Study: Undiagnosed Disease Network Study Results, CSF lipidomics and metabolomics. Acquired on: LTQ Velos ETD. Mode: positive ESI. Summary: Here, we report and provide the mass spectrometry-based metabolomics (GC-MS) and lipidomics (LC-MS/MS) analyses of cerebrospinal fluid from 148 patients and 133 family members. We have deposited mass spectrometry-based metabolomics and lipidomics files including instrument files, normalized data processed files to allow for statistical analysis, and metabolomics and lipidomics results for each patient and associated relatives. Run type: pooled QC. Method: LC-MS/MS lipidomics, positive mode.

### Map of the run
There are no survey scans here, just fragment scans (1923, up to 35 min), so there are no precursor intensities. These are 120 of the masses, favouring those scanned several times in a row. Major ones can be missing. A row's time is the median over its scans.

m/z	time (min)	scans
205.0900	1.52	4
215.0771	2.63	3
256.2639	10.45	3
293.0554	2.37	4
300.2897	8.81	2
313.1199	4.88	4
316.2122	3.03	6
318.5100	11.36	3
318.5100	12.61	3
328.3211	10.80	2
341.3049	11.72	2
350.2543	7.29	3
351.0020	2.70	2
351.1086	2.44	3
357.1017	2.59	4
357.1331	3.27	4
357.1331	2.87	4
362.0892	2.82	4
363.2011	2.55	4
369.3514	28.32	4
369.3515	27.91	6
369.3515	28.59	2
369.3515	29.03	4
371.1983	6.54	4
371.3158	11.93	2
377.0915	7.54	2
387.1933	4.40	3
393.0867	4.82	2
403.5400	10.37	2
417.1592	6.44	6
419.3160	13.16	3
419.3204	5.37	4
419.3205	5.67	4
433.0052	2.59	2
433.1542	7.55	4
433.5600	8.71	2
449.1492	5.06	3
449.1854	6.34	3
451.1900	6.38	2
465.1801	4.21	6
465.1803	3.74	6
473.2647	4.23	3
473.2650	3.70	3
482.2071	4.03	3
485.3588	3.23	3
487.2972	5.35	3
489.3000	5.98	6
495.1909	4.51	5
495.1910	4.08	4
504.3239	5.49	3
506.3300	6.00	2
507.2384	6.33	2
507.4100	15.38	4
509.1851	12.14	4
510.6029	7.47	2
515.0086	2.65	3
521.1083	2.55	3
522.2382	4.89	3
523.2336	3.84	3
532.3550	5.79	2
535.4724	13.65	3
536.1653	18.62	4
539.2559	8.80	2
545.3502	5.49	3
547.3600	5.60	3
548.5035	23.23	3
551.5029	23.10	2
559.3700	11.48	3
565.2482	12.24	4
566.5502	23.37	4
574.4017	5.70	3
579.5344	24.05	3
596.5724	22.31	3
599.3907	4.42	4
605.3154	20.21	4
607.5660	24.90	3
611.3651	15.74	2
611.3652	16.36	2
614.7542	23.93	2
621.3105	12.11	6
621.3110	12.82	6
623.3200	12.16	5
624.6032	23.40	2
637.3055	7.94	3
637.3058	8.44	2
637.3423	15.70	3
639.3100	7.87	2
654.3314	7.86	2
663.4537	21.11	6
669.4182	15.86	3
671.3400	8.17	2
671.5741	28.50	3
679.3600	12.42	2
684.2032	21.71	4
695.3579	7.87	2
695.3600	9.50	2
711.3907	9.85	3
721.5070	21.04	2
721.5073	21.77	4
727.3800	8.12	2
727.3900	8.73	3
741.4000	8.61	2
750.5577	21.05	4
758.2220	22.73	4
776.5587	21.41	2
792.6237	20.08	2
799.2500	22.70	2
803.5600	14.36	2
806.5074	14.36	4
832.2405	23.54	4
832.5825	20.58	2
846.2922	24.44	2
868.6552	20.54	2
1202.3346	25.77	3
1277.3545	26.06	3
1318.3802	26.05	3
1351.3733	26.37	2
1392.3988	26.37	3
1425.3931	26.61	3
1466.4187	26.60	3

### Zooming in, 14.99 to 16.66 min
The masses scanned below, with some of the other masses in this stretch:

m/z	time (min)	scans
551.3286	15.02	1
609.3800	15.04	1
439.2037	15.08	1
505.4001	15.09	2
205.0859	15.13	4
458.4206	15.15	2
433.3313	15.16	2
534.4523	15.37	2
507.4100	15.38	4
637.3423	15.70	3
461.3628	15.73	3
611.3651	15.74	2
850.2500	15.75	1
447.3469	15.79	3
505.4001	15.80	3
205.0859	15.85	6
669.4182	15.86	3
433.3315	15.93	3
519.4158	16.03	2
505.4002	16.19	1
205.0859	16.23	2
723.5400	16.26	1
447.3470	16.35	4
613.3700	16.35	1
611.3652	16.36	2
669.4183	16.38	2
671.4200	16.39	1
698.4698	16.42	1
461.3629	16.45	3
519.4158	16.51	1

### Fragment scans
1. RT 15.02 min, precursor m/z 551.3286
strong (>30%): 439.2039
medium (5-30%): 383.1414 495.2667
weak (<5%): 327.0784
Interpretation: Losses from the precursor: C4H8 to 495.2667. Fragments: 495.2667 C30H40O4P+, 439.2039 C26H32O4P+, 383.1414 C22H24O4P+. [M+H]+ of C34H47O4P; best candidate, uncertain: bis(2,4-ditert-butylphenyl) phenyl phosphate, CC(C)(C)c1ccc(OP(=O)(Oc2ccccc2)Oc2ccc(C(C)(C)C)cc2C(C)(C)C)c(C(C)(C)C)c1. Estimated probability 0.55. Likely class: Organic phosphoric acids and derivatives.
Ranked candidates for C34H47O4P [M+H]+:
bis(2,4-ditert-butylphenyl) phenyl phosphate, CC(C)(C)c1ccc(OP(=O)(Oc2ccccc2)Oc2ccc(C(C)(C)C)cc2C(C)(C)C)c(C(C)(C)C)c1: 55%
none of these: 45%

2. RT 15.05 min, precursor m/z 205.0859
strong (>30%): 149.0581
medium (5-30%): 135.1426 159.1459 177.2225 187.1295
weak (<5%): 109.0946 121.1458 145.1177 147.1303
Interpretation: Best ion formula, uncertain: C12H13O3+. A better scan would help confirm this. Some main peaks are unassigned, so the spectrum may be mixed.

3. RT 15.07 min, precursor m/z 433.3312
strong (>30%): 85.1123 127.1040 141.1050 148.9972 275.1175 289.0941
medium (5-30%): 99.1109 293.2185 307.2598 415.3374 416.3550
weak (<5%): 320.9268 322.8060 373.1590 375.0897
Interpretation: Best ion formula, uncertain: C27H45O4+. A better scan would help confirm this. Some main peaks are unassigned, so the spectrum may be mixed.

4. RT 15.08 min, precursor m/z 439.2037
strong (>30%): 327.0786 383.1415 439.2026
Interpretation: Losses from the precursor: C4H8 to 383.1415. Ion C26H32O4P+, likely [M+H]+ of C26H31O4P; structure open. Estimated probability 0.78.

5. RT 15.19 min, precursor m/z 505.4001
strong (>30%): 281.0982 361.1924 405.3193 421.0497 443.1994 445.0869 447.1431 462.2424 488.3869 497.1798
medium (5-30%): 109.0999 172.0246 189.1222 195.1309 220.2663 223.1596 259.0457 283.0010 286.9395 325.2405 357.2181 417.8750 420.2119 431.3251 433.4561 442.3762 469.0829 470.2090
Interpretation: Best ion formula, uncertain: C30H53N2O4+. A better scan would help confirm this. Some main peaks are unassigned, so the spectrum may be mixed.

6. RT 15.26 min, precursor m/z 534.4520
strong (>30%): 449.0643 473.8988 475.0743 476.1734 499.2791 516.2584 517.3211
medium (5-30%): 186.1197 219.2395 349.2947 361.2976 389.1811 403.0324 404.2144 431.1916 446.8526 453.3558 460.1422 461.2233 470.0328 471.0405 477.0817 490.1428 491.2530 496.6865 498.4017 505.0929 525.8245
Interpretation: Best ion formula, uncertain: C33H60NO4+. A better scan would help confirm this. Some main peaks are unassigned, so the spectrum may be mixed.

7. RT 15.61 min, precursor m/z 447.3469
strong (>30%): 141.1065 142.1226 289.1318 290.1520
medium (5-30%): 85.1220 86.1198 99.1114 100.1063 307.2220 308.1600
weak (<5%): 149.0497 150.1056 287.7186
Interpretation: Best ion formula, uncertain: C28H47O4+. Some main peaks are unassigned, so the spectrum may be mixed.

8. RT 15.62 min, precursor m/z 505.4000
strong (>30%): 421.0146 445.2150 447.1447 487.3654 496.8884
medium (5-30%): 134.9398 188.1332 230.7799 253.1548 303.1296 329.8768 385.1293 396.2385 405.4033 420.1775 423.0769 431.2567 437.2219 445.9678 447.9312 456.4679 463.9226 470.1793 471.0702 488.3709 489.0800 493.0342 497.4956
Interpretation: Best ion formula, uncertain: C30H53N2O4+. A better scan would help confirm this. Some main peaks are unassigned, so the spectrum may be mixed.

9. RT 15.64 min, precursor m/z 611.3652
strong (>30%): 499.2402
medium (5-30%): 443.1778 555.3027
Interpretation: Losses from the precursor: C4H8 to 555.3027. Best ion formula, uncertain: C40H52O3P+. Estimated probability 0.66. Likely class: Benzene and substituted derivatives.
Ranked candidates for C40H51O3P [M+H]+:
CC(C)(C)c1ccc(OP(Oc2ccc(-c3ccccc3)cc2)Oc2ccc(C(C)(C)C)cc2C(C)(C)C)c(C(C)(C)C)c1 (in silico): 10%
none of these: 90%

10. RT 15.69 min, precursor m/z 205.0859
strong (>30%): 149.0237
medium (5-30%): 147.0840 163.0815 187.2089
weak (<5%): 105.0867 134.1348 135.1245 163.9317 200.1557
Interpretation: Losses from the precursor: C4H8 to 149.0237. Ion C12H13O3+, likely [M+H]+ of C12H12O3; structure open. Estimated probability 0.82.

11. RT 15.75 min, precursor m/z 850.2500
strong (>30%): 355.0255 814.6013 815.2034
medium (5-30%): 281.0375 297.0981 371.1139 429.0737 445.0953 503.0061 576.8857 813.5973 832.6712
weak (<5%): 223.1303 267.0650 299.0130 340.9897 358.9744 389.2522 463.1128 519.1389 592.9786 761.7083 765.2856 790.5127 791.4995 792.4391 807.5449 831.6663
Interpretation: Likely siloxane background ion. A better scan would help confirm this. Estimated probability 0.93.

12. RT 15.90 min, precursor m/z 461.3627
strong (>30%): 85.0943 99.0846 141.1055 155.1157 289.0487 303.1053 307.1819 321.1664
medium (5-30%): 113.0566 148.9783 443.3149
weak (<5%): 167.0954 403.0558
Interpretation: Best ion formula, uncertain: C29H49O4+. A better scan would help confirm this. Some main peaks are unassigned, so the spectrum may be mixed.

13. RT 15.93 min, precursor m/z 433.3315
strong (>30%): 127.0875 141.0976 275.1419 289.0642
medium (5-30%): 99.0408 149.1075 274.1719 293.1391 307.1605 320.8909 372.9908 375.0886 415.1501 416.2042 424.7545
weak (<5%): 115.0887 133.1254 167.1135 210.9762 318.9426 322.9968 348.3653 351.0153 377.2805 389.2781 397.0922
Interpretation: Best ion formula, uncertain: C27H45O4+. A better scan would help confirm this. Some main peaks are unassigned, so the spectrum may be mixed.

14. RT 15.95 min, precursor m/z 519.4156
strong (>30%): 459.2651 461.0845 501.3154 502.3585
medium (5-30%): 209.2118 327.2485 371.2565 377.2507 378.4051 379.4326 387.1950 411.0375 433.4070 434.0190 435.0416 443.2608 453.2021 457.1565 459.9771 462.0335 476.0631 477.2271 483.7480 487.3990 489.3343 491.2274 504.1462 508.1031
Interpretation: Best ion formula, uncertain: C31H55N2O4+. A better scan would help confirm this. Some main peaks are unassigned, so the spectrum may be mixed.

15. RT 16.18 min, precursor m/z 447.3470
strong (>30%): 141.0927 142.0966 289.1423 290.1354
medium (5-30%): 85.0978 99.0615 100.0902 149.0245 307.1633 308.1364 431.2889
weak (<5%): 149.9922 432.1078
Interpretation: Best ion formula, uncertain: C28H47O4+. A better scan would help confirm this. Some main peaks are unassigned, so the spectrum may be mixed.

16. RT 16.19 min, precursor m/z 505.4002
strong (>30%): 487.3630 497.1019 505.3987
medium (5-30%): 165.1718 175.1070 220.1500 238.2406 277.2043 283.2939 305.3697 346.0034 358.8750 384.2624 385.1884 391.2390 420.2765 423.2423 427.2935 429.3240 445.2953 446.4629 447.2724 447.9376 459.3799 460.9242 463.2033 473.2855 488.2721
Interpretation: Best ion formula, uncertain: C30H53N2O4+. A better scan would help confirm this.

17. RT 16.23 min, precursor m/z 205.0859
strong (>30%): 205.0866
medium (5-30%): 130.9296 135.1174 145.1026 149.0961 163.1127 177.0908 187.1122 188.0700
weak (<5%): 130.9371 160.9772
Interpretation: Losses from the precursor: CO to 177.0908. Best ion formula, uncertain: C12H13O3+.

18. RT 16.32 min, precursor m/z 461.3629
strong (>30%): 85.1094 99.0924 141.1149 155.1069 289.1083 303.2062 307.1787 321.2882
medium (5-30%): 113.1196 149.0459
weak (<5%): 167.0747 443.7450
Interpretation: Composition C29H49O4+; not identified further. A better scan would help confirm this. Some main peaks are unassigned, so the spectrum may be mixed.

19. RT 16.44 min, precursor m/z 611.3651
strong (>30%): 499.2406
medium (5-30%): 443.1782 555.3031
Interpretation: Losses from the precursor: C4H8 to 555.3031. Assigned product ions: 555.3031 C36H44O3P+, 499.2406 C32H36O3P+, 443.1782 C28H28O3P+. Best ion formula, uncertain: C40H52O3P+. Estimated probability 0.66. Likely class: Benzene and substituted derivatives.
Ranked candidates for C40H51O3P [M+H]+:
CC(C)(C)c1ccc(OP(Oc2ccc(-c3ccccc3)cc2)Oc2ccc(C(C)(C)C)cc2C(C)(C)C)c(C(C)(C)C)c1 (in silico): 10%
none of these: 90%

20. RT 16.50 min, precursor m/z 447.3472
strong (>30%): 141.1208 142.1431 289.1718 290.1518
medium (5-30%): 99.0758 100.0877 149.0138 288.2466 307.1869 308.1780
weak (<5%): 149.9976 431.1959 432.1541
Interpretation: Best ion formula, uncertain: C28H47O4+. Some main peaks are unassigned, so the spectrum may be mixed.

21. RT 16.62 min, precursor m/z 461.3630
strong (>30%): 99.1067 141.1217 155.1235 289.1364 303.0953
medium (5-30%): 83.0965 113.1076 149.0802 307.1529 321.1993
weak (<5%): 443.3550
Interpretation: Composition C29H49O4+; not identified further. A better scan would help confirm this. Some main peaks are unassigned, so the spectrum may be mixed.

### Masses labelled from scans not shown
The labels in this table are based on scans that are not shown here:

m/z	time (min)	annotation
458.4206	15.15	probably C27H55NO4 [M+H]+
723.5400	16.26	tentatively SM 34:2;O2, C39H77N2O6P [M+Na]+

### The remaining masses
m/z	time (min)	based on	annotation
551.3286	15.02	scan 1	tentatively bis(2,4-ditert-butylphenyl) phenyl phosphate, C34H47O4P [M+H]+, usually a lab contaminant
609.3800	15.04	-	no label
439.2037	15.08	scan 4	probably C26H31O4P [M+H]+
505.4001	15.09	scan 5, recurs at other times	tentatively C30H53N2O4+ (the spectrum may be mixed) (perhaps background, or a peak's tail)
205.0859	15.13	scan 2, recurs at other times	tentatively C12H13O3+ (the spectrum may be mixed) (perhaps background, or a peak's tail)
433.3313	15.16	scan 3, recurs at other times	tentatively C27H45O4+ (the spectrum may be mixed) (perhaps background, or a peak's tail)
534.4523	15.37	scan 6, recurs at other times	tentatively C33H60NO4+ (the spectrum may be mixed) (perhaps background, or a peak's tail)
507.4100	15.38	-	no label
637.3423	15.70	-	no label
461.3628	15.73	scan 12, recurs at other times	tentatively C29H49O4+ (the spectrum may be mixed) (perhaps background, or a peak's tail)
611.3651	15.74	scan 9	tentatively C40H52O3P+
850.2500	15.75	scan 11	probably a siloxane background ion
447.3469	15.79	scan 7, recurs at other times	tentatively C28H47O4+ (the spectrum may be mixed) (perhaps background, or a peak's tail)
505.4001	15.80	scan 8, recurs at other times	tentatively C30H53N2O4+ (the spectrum may be mixed) (perhaps background, or a peak's tail)
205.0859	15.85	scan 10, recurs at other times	probably C12H12O3 [M+H]+ (perhaps background, or a peak's tail)
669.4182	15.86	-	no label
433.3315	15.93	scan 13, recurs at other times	tentatively C27H45O4+ (the spectrum may be mixed) (perhaps background, or a peak's tail)
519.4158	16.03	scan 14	tentatively C31H55N2O4+ (the spectrum may be mixed)
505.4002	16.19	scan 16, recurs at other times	tentatively C30H53N2O4+ (perhaps background, or a peak's tail)
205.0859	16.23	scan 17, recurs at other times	tentatively C12H13O3+ (perhaps background, or a peak's tail)
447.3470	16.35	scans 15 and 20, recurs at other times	tentatively C28H47O4+ (the spectrum may be mixed) (perhaps background, or a peak's tail)
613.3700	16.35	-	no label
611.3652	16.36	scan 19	tentatively C40H52O3P+
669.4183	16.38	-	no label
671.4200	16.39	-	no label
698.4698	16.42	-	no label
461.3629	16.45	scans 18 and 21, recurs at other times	probably C29H49O4+ (the spectrum may be mixed) (perhaps background, or a peak's tail)
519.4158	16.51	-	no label